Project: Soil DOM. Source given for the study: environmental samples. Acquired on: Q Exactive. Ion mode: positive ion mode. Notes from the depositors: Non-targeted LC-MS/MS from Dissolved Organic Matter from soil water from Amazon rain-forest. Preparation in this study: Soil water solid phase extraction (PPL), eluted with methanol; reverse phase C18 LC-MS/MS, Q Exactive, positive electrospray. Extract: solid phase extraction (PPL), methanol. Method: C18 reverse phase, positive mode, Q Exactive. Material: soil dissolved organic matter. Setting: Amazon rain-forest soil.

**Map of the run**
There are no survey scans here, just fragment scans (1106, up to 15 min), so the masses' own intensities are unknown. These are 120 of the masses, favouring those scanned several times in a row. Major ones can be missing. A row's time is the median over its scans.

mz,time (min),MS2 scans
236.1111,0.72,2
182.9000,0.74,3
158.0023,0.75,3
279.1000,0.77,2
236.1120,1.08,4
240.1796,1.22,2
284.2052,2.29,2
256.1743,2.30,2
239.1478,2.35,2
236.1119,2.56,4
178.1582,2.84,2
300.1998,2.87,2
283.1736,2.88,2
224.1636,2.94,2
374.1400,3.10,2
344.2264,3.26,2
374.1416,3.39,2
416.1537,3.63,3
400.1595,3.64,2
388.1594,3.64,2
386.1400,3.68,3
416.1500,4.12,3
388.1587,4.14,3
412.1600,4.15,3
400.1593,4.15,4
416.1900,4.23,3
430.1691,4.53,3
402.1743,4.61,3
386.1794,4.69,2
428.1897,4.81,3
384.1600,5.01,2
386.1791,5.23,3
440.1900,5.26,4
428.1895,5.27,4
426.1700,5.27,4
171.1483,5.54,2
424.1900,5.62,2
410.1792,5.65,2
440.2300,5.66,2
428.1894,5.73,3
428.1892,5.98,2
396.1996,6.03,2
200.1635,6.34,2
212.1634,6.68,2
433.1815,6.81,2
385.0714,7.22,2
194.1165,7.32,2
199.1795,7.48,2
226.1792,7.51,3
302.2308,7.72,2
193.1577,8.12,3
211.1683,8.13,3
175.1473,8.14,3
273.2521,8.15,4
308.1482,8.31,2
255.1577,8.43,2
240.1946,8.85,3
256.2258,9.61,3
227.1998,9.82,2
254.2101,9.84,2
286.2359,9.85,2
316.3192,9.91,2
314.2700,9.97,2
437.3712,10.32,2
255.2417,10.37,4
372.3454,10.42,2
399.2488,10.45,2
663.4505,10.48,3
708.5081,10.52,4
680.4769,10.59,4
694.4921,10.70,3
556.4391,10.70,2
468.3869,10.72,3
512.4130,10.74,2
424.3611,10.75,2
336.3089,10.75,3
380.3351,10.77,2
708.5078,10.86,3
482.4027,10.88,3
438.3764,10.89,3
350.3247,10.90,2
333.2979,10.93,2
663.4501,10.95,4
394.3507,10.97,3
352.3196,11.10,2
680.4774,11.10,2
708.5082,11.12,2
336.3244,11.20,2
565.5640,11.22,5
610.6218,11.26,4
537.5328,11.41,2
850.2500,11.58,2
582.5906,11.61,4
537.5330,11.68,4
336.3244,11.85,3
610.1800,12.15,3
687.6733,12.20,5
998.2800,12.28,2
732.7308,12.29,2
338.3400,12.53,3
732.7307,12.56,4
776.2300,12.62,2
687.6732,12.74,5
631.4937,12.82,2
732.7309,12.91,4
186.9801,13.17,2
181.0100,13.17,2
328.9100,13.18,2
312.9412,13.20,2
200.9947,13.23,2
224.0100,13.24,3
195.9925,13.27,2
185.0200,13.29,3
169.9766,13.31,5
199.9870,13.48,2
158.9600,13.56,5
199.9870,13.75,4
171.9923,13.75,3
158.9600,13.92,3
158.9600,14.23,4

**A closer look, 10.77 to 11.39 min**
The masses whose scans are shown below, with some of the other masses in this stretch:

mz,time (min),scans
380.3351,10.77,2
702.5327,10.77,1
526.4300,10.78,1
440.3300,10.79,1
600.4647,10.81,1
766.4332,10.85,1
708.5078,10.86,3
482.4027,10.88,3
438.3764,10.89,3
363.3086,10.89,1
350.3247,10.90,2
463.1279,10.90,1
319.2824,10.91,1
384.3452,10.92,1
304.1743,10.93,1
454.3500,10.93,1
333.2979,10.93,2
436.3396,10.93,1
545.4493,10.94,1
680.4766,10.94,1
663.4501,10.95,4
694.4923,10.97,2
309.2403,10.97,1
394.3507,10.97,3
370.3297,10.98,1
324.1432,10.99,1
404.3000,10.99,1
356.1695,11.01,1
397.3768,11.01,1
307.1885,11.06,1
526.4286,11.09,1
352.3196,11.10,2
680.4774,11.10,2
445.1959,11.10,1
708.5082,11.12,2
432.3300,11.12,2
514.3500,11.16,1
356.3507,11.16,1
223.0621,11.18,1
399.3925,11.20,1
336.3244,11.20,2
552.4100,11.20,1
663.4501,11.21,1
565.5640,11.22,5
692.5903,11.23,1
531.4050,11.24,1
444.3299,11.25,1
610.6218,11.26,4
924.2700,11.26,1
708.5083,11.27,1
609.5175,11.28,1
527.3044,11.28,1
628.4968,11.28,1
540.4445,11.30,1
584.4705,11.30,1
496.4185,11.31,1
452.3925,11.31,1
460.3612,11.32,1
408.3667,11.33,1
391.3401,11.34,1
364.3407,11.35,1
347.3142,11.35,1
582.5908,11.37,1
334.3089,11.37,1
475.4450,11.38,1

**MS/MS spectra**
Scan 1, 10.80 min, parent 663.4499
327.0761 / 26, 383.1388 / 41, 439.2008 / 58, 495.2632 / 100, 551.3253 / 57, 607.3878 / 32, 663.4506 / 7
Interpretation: [M+H]+, C42H63O4P, c1(C(C)(C)C)ccc(OP(=O)(Oc2ccc(C(C)(C)C)cc2C(C)(C)C)Oc2ccc(C(C)(C)C)cc2C(C)(C)C)c(C(C)(C)C)c1, Tris(2,4-di-tert-butylphenyl)phosphate [level 2].
Peak formulas, by exact mass:
  383.1388 C22H24O4P+
  439.2008 C26H32O4P+
  495.2632 C30H40O4P+
  551.3253 C34H48O4P+
  607.3878 C38H56O4P+
  663.4506 precursor

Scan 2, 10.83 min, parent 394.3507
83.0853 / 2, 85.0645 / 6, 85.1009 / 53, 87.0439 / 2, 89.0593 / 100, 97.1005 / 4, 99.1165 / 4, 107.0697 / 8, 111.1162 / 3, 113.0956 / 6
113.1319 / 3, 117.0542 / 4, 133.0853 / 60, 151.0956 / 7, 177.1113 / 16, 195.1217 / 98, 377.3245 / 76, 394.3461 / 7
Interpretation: Likely formula C21H44O5 ([M+NH4]+, ion C21H48NO5+). Likely class: Organooxygen compounds.
Peak formulas, by exact mass:
  85.0645 C5H9O+
  85.1009 C6H13+
  99.1165 C7H15+
  107.0697 C4H11O3+
  113.0956 C7H13O+
  151.0956 C6H15O4+
  195.1217 C8H19O5+
  377.3245 C21H45O5+
Structure candidates for C21H44O5 [M+NH4]+, most likely first:
  2-[2-[2-(2-tridecoxyethoxy)ethoxy]ethoxy]ethanol, CCCCCCCCCCCCCOCCOCCOCCOCCO (0.39)
  2-[2-[2-[2-(11-methyldodecoxy)ethoxy]ethoxy]ethoxy]ethanol, CC(C)CCCCCCCCCCOCCOCCOCCOCCO (0.11)
  CCCCCCCCCC(C)CCOCCOCCOCCOCCO (in silico) (0.03)
  something else (0.47)

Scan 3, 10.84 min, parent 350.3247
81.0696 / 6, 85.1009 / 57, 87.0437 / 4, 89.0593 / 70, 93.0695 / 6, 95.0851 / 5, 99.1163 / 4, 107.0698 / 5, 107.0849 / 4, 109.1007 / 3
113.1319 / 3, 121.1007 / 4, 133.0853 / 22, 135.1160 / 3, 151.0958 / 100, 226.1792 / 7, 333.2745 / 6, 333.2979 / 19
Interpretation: [M+NH4]+ of C19H40O4; a weak lead is 2-[2-(2-tridecoxyethoxy)ethoxy]ethanol, CCCCCCCCCCCCCOCCOCCOCCO or something close to it.
Peak formulas, by exact mass:
  81.0696 C6H9+
  85.1009 C6H13+
  87.0437 C4H7O2+
  93.0695 C7H9+
  95.0851 C7H11+
  99.1163 C7H15+
  107.0698 C4H11O3+
  107.0849 C8H11+
  121.1007 C9H13+
  151.0958 C6H15O4+
  333.2979 C19H41O4+

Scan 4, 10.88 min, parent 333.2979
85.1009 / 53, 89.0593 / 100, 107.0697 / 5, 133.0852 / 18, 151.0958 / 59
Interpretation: Comes out with scan 3, and the two masses fit one molecule, C19H40O4, as [M+NH4]+ there and [M+H]+ here. That would make the ion C19H41O4+.
Peak formulas, by exact mass:
  85.1009 C6H13+
  107.0697 C4H11O3+
  151.0958 C6H15O4+

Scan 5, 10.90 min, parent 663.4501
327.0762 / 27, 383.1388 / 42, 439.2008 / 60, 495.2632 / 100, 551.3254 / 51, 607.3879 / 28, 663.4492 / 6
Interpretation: C42H63O4P, seen as [M+H]+. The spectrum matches Tris(2,4-di-tert-butylphenyl)phosphate, CC(C)(C)c1ccc(OP(=O)(Oc2ccc(C(C)(C)C)cc2C(C)(C)C)Oc2ccc(C(C)(C)C)cc2C(C)(C)C)c(C(C)(C)C)c1 (MSI level 2). A positional isomer or stereoisomer could give the same spectrum. Class: Organic acids and derivatives > Organic phosphoric acids and derivatives.
Peak formulas, by exact mass:
  383.1388 C22H24O4P+
  439.2008 C26H32O4P+
  495.2632 C30H40O4P+
  551.3254 C34H48O4P+
  607.3879 C38H56O4P+
  663.4492 precursor

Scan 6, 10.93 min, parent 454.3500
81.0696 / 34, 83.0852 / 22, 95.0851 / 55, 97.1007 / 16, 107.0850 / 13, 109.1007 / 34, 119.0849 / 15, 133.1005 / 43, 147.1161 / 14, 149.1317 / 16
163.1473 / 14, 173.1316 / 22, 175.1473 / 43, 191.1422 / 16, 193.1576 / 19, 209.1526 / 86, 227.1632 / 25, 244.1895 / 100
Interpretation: Best ion formula, uncertain: C26H48NO5+.
Peak formulas, by exact mass:
  81.0696 C6H9+
  83.0852 C6H11+
  95.0851 C7H11+
  97.1007 C7H13+
  107.0850 C8H11+
  109.1007 C8H13+
  119.0849 C9H11+
  133.1005 C10H13+
  147.1161 C11H15+
  149.1317 C11H17+
  163.1473 C12H19+
  173.1316 C13H17+
  175.1473 C13H19+
  191.1422 C13H19O+
  193.1576 C13H21O+
  209.1526 C13H21O2+
  227.1632 C13H23O3+
  244.1895 C13H26NO3+

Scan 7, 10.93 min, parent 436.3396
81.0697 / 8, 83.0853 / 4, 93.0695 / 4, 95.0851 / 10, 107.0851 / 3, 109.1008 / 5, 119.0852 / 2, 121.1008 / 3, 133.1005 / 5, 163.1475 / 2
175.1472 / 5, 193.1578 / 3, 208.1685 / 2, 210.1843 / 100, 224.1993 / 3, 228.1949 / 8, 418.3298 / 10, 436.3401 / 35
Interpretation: Ion formula C26H46NO4+; adduct and structure open.
Peak formulas, by exact mass:
  81.0697 C6H9+
  95.0851 C7H11+
  109.1008 C8H13+
  133.1005 C10H13+
  175.1472 C13H19+
  210.1843 C13H24NO+
  228.1949 C13H26NO2+
  418.3298 C26H44NO3+
  436.3401 precursor

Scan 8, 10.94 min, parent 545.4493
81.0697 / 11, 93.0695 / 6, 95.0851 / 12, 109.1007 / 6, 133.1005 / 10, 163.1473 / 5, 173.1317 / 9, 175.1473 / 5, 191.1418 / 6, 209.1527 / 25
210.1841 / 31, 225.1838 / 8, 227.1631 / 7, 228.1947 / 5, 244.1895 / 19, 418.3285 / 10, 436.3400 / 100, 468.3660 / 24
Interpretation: Candidate ion formulas, none certain: C30H61N2O6+ 0.37. Low-mass fragments fit 173.1317 C13H17+, 163.1473 C12H19+, 133.1005 C10H13+, 109.1007 C8H13+, 95.0851 C7H11+, 93.0695 C7H9+, 81.0697 C6H9+.

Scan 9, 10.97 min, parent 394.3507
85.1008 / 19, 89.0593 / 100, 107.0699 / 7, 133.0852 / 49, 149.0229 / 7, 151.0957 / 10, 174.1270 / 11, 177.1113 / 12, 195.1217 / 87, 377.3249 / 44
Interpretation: Likely formula C21H44O5 ([M+NH4]+, ion C21H48NO5+). Likely class: Organooxygen compounds.
Peak formulas, by exact mass:
  85.1008 C6H13+
  107.0699 C4H11O3+
  151.0957 C6H15O4+
  195.1217 C8H19O5+
  377.3249 C21H45O5+
Structure candidates for C21H44O5 [M+NH4]+, most likely first:
  2-[2-[2-(2-tridecoxyethoxy)ethoxy]ethoxy]ethanol, CCCCCCCCCCCCCOCCOCCOCCOCCO (0.13)
  2-[2-[2-(2-tridecan-7-yloxyethoxy)ethoxy]ethoxy]ethanol, CCCCCCC(CCCCCC)OCCOCCOCCOCCO (0.06)
  CCCCCCCCCCCC(C)OCCOCCOCCOCCO (in silico) (0.04)
  something else (0.77)

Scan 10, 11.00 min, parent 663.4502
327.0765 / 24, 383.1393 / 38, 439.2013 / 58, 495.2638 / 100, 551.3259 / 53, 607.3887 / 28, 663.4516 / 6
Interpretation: C42H63O4P, seen as [M+H]+. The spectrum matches Tris(2,4-di-tert-butylphenyl)phosphate, CC(C)(C)c1ccc(OP(=O)(Oc2ccc(C(C)(C)C)cc2C(C)(C)C)Oc2ccc(C(C)(C)C)cc2C(C)(C)C)c(C(C)(C)C)c1 (MSI level 2). (Organic acids and derivatives / Organic phosphoric acids and derivatives).
Peak formulas, by exact mass:
  383.1393 C22H24O4P+
  439.2013 C26H32O4P+
  495.2638 C30H40O4P+
  551.3259 C34H48O4P+
  607.3887 C38H56O4P+
  663.4516 precursor

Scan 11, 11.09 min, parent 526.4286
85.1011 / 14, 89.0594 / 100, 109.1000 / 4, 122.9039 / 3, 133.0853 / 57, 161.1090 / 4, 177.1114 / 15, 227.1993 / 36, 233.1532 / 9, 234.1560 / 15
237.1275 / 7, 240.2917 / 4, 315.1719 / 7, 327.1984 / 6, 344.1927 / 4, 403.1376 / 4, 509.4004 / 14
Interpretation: Likely formula C27H56O8 ([M+NH4]+, ion C27H60NO8+). Likely class: Organooxygen compounds.
Peak formulas, by exact mass:
  85.1011 C6H13+
  227.1993 C14H27O2+
  233.1532 C15H21O2+
Structure candidates for C27H56O8 [M+NH4]+, most likely first:
  CCCCCCCCCCCCCOCCOCCOCCOCCOCCOCCOCCO (0.45)
  CC(C)CCCCCCCCCCOCCOCCOCCOCCOCCOCCOCCO (0.06)
  something else (0.49)

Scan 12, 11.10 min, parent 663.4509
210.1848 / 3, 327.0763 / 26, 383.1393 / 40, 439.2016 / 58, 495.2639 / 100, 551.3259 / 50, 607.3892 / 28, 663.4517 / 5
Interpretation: [M+H]+, C42H63O4P, CC(C)(C)c1ccc(OP(=O)(Oc2ccc(C(C)(C)C)cc2C(C)(C)C)Oc2ccc(C(C)(C)C)cc2C(C)(C)C)c(C(C)(C)C)c1, Tris(2,4-di-tert-butylphenyl)phosphate [level 2]. Belongs to Organic phosphoric acids and derivatives.
Peak formulas, by exact mass:
  383.1393 C22H24O4P+
  439.2016 C26H32O4P+
  495.2639 C30H40O4P+
  551.3259 C34H48O4P+
  607.3892 C38H56O4P+
  663.4517 precursor

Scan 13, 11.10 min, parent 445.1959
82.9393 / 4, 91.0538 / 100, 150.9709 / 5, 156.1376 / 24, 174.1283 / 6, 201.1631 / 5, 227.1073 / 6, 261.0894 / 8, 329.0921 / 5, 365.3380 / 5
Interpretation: Candidate ion formulas, none certain: C18H34N2NaO7S+ 0.25. Low-mass fragments fit 156.1376 C9H18NO+, 91.0538 C7H7+.

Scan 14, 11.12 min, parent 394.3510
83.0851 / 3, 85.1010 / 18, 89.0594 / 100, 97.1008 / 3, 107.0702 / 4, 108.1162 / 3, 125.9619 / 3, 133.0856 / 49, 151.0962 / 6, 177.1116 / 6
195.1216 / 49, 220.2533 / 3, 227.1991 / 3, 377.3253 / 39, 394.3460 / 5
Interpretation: Likely formula C21H44O5 ([M+NH4]+, ion C21H48NO5+). Likely class: Organooxygen compounds.
Peak formulas, by exact mass:
  85.1010 C6H13+
  107.0702 C4H11O3+
  151.0962 C6H15O4+
  195.1216 C8H19O5+
  377.3253 C21H45O5+
Structure candidates for C21H44O5 [M+NH4]+, most likely first:
  2-[2-[2-(2-tridecoxyethoxy)ethoxy]ethoxy]ethanol, CCCCCCCCCCCCCOCCOCCOCCOCCO (0.13)
  2-[2-[2-(2-tridecan-7-yloxyethoxy)ethoxy]ethoxy]ethanol, CCCCCCC(CCCCCC)OCCOCCOCCOCCO (0.06)
  CCCCCCCCCCCC(C)OCCOCCOCCOCCO (in silico) (0.04)
  something else (0.77)

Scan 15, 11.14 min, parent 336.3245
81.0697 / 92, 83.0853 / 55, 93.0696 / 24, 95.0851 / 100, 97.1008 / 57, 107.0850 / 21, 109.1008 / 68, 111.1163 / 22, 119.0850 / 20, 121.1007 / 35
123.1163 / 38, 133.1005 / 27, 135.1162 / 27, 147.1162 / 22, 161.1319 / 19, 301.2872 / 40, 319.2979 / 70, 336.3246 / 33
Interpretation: Ion formula C22H42NO+; adduct and structure open.
Peak formulas, by exact mass:
  81.0697 C6H9+
  83.0853 C6H11+
  93.0696 C7H9+
  95.0851 C7H11+
  97.1008 C7H13+
  107.0850 C8H11+
  109.1008 C8H13+
  111.1163 C8H15+
  119.0850 C9H11+
  121.1007 C9H13+
  123.1163 C9H15+
  133.1005 C10H13+
  135.1162 C10H15+
  147.1162 C11H15+
  161.1319 C12H17+
  301.2872 C22H37+
  319.2979 C22H39O+
  336.3246 precursor

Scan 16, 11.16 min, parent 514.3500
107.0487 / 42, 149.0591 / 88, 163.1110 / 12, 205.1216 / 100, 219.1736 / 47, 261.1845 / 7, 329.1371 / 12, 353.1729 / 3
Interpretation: Ion formula C31H48NO5+; adduct and structure open.
Peak formulas, by exact mass:
  107.0487 C7H7O+
  149.0591 C9H9O2+
  163.1110 C11H15O+
  205.1216 C13H17O2+
  219.1736 C15H23O+
  261.1845 C17H25O2+
  329.1371 C19H21O5+

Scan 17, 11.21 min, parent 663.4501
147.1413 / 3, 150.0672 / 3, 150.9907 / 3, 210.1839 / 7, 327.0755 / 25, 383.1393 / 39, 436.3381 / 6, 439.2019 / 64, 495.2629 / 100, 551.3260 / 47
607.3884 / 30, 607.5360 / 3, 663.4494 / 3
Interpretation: Formula C42H63O4P, ion [M+H]+. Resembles Tris(2,4-di-tert-butylphenyl)phosphate (CC(C)(C)c1ccc(OP(=O)(Oc2ccc(C(C)(C)C)cc2C(C)(C)C)Oc2ccc(C(C)(C)C)cc2C(C)(C)C)c(C(C)(C)C)c1) but not peak for peak; possibly an isomer. Compound class: Organic acids and derivatives / Organic phosphoric acids and derivatives.
Peak formulas, by exact mass:
  383.1393 C22H24O4P+
  439.2019 C26H32O4P+
  495.2629 C30H40O4P+
  551.3260 C34H48O4P+
  607.3884 C38H56O4P+
  663.4494 precursor

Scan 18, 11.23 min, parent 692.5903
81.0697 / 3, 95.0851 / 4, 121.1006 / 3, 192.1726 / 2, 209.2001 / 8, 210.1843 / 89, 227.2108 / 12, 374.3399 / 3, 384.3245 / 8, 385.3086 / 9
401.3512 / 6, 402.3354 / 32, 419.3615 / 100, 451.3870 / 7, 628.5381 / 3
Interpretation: Candidate ion formulas, none certain: C41H78N3O5+ 0.26.

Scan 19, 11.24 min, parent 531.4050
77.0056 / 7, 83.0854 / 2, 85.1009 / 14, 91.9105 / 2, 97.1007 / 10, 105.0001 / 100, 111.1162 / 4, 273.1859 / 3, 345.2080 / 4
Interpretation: Likely formula C30H58O5S ([M+H]+, ion C30H59O5S+).
Peak formulas, by exact mass:
  77.0056 C2H5OS+
  85.1009 C6H13+
  97.1007 C7H13+
  105.0001 C3H5O2S+
Structure candidates for C30H58O5S [M+H]+, most likely first:
  Didodecyl 3,3'-sulphinylbispropionate, CCCCCCCCCCCCOC(=O)CC[S+]([O-])CCC(=O)OCCCCCCCCCCCC (0.44)
  CCCCCCCCCCCCOC(=O)CCSCCC(=O)OCCCCCCC(O)CCCCC (0.04)
  CCCCCCCCCCCCOC(=O)CCSCC(O)C(=O)OCCCCCCCCCCCC (0.03)
  CCCCCCCCCCCCOC(=O)CCSCCC(=O)OCCCCCCCCCCCCO (in silico) (0.03)
  something else (0.46)

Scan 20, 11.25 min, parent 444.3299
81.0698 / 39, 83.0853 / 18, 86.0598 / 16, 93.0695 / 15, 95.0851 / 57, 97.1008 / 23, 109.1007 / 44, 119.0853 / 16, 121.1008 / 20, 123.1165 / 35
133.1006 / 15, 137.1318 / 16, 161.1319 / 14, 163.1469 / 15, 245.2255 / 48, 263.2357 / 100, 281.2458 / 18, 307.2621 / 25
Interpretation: Likely formula C24H42O6 ([M+NH4]+, ion C24H46NO6+). Likely class: Fatty Acyls.
Peak formulas, by exact mass:
  81.0698 C6H9+
  83.0853 C6H11+
  93.0695 C7H9+
  95.0851 C7H11+
  97.1008 C7H13+
  109.1007 C8H13+
  119.0853 C9H11+
  121.1008 C9H13+
  123.1165 C9H15+
  133.1006 C10H13+
  137.1318 C10H17+
  161.1319 C12H17+
  163.1469 C12H19+
  263.2357 C18H31O+
  281.2458 C18H33O2+
  307.2621 C20H35O2+

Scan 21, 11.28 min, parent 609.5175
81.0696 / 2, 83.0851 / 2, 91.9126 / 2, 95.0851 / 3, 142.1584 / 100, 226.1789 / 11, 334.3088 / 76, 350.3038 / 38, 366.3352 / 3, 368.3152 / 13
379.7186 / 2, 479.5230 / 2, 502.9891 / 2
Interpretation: Candidate ion formulas, none certain: C36H69N2O5+ 0.87. Assuming C36H69N2O5+: fragments: 368.3152 C22H42NO3+, 350.3038 C22H40NO2+, 334.3088 C22H40NO+, 226.1789 C13H24NO2+, 142.1584 C9H20N+.

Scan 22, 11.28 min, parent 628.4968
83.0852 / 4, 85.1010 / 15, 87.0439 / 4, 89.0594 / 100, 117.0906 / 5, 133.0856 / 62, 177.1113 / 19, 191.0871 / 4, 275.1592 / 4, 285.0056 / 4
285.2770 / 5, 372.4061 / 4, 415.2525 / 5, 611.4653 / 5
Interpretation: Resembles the [M+NH4]+ spectrum of Polidocanol (CCCCCCCCCCCCOCCOCCOCCOCCOCCOCCOCCOCCOCCO, m/z 600.4681); the precursor differs by +C2H4. Ion C32H70NO10+, neutral C32H66O10. The link is tentative.
Peak formulas, by exact mass:
  83.0852 C6H11+
  85.1010 C6H13+
  87.0439 C4H7O2+
  89.0594 C4H9O2+
  117.0906 C6H13O2+
  133.0856 C6H13O3+
  177.1113 C8H17O4+
  285.2770 C18H37O2+
  415.2525 C18H39O10+

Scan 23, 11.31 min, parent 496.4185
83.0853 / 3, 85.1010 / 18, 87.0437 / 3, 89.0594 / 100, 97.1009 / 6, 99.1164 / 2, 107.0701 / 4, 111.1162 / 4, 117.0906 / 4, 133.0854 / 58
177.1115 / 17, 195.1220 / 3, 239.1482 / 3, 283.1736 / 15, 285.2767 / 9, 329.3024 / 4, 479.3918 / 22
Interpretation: [M+NH4]+ of C26H54O7; a weak lead is 3,6,9,12,15,18-Hexaoxadotriacontan-1-ol, CCCCCCCCCCCCCCOCCOCCOCCOCCOCCOCCO or something close to it. Likely class: Organooxygen compounds.
Peak formulas, by exact mass:
  85.1010 C6H13+
  97.1009 C7H13+
  283.1736 C12H27O7+
  479.3918 C26H55O7+

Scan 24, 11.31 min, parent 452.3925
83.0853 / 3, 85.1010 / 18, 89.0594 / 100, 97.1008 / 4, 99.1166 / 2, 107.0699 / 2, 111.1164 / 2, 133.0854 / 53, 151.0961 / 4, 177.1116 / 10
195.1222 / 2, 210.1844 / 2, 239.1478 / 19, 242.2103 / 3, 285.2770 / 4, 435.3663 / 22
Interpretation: Likely CCCCCCCCCCCCCCOCCOCCOCCOCCOCCO or a close isomer (C24H50O6, [M+NH4]+).
Peak formulas, by exact mass:
  85.1010 C6H13+
  97.1008 C7H13+
  239.1478 C10H23O6+
  435.3663 C24H51O6+

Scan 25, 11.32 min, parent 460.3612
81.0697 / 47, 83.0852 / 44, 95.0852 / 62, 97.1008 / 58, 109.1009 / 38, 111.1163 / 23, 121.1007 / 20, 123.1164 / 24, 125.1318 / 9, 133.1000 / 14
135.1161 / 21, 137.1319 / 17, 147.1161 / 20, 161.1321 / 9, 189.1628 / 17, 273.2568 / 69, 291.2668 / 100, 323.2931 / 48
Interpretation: Likely formula C25H46O6 ([M+NH4]+, ion C25H50NO6+). Likely class: Fatty Acyls.
Peak formulas, by exact mass:
  81.0697 C6H9+
  83.0852 C6H11+
  95.0852 C7H11+
  97.1008 C7H13+
  109.1009 C8H13+
  111.1163 C8H15+
  121.1007 C9H13+
  123.1164 C9H15+
  125.1318 C9H17+
  133.1000 C10H13+
  135.1161 C10H15+
  137.1319 C10H17+
  147.1161 C11H15+
  161.1321 C12H17+
  189.1628 C14H21+
  323.2931 C21H39O2+

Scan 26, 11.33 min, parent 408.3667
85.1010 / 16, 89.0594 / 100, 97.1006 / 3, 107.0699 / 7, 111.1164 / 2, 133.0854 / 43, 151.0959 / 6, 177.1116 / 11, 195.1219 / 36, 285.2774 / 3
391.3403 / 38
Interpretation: [M+NH4]+ of C22H46O5; a weak lead is 2-[2-[2-(2-tetradecoxyethoxy)ethoxy]ethoxy]ethanol, CCCCCCCCCCCCCCOCCOCCOCCOCCO or something close to it. Likely class: Organooxygen compounds.
Peak formulas, by exact mass:
  85.1010 C6H13+
  107.0699 C4H11O3+
  151.0959 C6H15O4+
  195.1219 C8H19O5+
  391.3403 C22H47O5+

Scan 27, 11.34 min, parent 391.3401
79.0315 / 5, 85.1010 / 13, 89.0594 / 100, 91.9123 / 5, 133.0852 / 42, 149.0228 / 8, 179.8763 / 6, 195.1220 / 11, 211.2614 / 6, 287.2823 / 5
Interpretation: Elutes with scan 26, and together they fit one molecule, C22H46O5, as [M+NH4]+ there and [M+H]+ here. [M+H]+ of C22H46O5; a weak lead is 2-[2-[2-(2-tetradecoxyethoxy)ethoxy]ethoxy]ethanol, CCCCCCCCCCCCCCOCCOCCOCCOCCO or something close to it. Likely class: Organooxygen compounds.
Peak formulas, by exact mass:
  85.1010 C6H13+
  195.1220 C8H19O5+

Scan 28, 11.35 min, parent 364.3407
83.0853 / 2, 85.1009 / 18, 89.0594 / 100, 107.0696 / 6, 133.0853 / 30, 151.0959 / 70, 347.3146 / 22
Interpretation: [M+NH4]+ of C20H42O4; a weak lead is 2-[2-(2-tetradecoxyethoxy)ethoxy]ethanol, CCCCCCCCCCCCCCOCCOCCOCCO or something close to it. Likely class: Organooxygen compounds.
Peak formulas, by exact mass:
  85.1009 C6H13+
  107.0696 C4H11O3+
  151.0959 C6H15O4+
  347.3146 C20H43O4+

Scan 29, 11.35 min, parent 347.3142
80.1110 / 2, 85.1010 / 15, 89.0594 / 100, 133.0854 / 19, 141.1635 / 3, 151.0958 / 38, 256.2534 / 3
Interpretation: Elutes with scan 28, and together they fit one molecule, C20H42O4, as [M+NH4]+ there and [M+H]+ here. The ion is then C20H43O4+.
Peak formulas, by exact mass:
  85.1010 C6H13+
  151.0958 C6H15O4+

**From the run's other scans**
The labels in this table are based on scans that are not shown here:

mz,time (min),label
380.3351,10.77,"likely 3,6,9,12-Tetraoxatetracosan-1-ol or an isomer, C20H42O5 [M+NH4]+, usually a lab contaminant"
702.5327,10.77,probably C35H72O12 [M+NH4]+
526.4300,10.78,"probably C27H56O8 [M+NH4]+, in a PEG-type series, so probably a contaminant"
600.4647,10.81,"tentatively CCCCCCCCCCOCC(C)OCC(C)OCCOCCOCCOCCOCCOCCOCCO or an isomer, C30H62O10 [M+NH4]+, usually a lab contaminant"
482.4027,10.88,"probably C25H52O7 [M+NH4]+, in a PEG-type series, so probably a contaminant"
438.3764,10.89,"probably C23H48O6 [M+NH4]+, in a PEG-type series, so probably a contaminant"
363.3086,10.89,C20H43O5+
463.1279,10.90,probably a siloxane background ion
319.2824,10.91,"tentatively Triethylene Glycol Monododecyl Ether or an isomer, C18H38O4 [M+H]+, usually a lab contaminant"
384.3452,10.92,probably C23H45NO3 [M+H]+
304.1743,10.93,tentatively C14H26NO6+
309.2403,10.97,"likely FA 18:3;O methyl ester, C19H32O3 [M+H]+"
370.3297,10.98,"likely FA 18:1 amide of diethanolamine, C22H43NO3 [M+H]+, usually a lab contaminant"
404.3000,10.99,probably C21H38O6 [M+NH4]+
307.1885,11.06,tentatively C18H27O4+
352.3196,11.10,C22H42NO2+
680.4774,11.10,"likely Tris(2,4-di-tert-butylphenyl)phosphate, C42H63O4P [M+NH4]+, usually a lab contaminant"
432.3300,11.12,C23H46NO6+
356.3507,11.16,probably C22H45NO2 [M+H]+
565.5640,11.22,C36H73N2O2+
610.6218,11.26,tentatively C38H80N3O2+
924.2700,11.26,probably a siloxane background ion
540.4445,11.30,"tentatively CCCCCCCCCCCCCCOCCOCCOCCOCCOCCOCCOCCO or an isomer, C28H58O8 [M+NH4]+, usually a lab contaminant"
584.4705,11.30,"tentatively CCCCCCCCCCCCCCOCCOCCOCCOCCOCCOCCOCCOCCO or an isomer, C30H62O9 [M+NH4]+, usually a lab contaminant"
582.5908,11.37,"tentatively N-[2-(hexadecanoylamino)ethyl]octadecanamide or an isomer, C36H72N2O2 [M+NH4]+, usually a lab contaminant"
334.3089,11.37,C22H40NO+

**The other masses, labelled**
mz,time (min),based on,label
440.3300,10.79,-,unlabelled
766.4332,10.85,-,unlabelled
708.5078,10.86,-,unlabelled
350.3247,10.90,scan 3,"tentatively 2-[2-(2-tridecoxyethoxy)ethoxy]ethanol or an isomer, C19H40O4 [M+NH4]+, usually a lab contaminant"
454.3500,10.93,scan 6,tentatively C26H48NO5+
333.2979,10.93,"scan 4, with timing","probably [M+H]+ of the molecule that gives 350.3247 (tentatively 2-[2-(2-tridecoxyethoxy)ethoxy]ethanol or an isomer), usually a lab contaminant"
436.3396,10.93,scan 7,C26H46NO4+
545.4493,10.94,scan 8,unlabelled
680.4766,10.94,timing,"probably [M+NH4]+ of the molecule that gives 663.4501 (putatively Tris(2,4-di-tert-butylphenyl)phosphate), usually a lab contaminant"
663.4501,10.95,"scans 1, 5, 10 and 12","putatively Tris(2,4-di-tert-butylphenyl)phosphate, C42H63O4P [M+H]+, usually a lab contaminant"
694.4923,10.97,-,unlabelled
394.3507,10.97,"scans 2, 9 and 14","probably C21H44O5 [M+NH4]+, in a PEG-type series, so probably a contaminant"
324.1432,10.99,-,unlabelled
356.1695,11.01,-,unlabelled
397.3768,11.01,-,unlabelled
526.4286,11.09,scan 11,"probably C27H56O8 [M+NH4]+, in a PEG-type series, so probably a contaminant"
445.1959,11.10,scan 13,unlabelled
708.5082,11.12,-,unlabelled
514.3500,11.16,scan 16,C31H48NO5+
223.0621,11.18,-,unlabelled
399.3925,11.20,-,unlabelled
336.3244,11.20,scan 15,C22H42NO+
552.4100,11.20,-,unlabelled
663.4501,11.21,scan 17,"tentatively Tris(2,4-di-tert-butylphenyl)phosphate or an isomer, C42H63O4P [M+H]+, usually a lab contaminant"
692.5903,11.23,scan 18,unlabelled
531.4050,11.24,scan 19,probably C30H58O5S [M+H]+
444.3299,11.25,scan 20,probably C24H42O6 [M+NH4]+
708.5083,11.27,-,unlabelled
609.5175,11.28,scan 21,unlabelled
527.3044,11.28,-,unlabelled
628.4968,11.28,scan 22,"probably C32H66O10 [M+NH4]+, in a PEG-type series, so probably a contaminant"
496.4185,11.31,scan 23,"tentatively 3,6,9,12,15,18-Hexaoxadotriacontan-1-ol or an isomer, C26H54O7 [M+NH4]+, usually a lab contaminant"
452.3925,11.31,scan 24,"likely CCCCCCCCCCCCCCOCCOCCOCCOCCOCCO or an isomer, C24H50O6 [M+NH4]+, usually a lab contaminant"
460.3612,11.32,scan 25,probably C25H46O6 [M+NH4]+
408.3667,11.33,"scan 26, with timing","probably [M+NH4]+ of the molecule that gives 391.3401 (C22H46O5), usually a lab contaminant"
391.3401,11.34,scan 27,"tentatively 2-[2-[2-(2-tetradecoxyethoxy)ethoxy]ethoxy]ethanol or an isomer, C22H46O5 [M+H]+, usually a lab contaminant"
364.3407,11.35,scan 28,"tentatively 2-[2-(2-tetradecoxyethoxy)ethoxy]ethanol or an isomer, C20H42O4 [M+NH4]+, usually a lab contaminant"
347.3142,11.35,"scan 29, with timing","probably [M+H]+ of the molecule that gives 364.3407 (tentatively 2-[2-(2-tetradecoxyethoxy)ethoxy]ethanol or an isomer), usually a lab contaminant"
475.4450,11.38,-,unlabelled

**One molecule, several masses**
- At 10.90 min, 2 masses probably come from one molecule, tentatively 2-[2-(2-tridecoxyethoxy)ethoxy]ethanol or an isomer (C19H40O4), usually a lab contaminant: 350.3247 [M+NH4]+ and 333.2979 [M+H]+.
- At 10.95 min, 2 masses probably come from one molecule, putatively Tris(2,4-di-tert-butylphenyl)phosphate (C42H63O4P), usually a lab contaminant: 663.4501 [M+H]+ and 680.4766 [M+NH4]+.
- At 11.34 min, 2 masses probably come from one molecule, tentatively 2-[2-[2-(2-tetradecoxyethoxy)ethoxy]ethoxy]ethanol or an isomer (C22H46O5), usually a lab contaminant: 391.3401 [M+H]+ and 408.3667 [M+NH4]+.
- At 11.35 min, 2 masses probably come from one molecule, tentatively 2-[2-(2-tetradecoxyethoxy)ethoxy]ethanol or an isomer (C20H42O4), usually a lab contaminant: 364.3407 [M+NH4]+ and 347.3142 [M+H]+.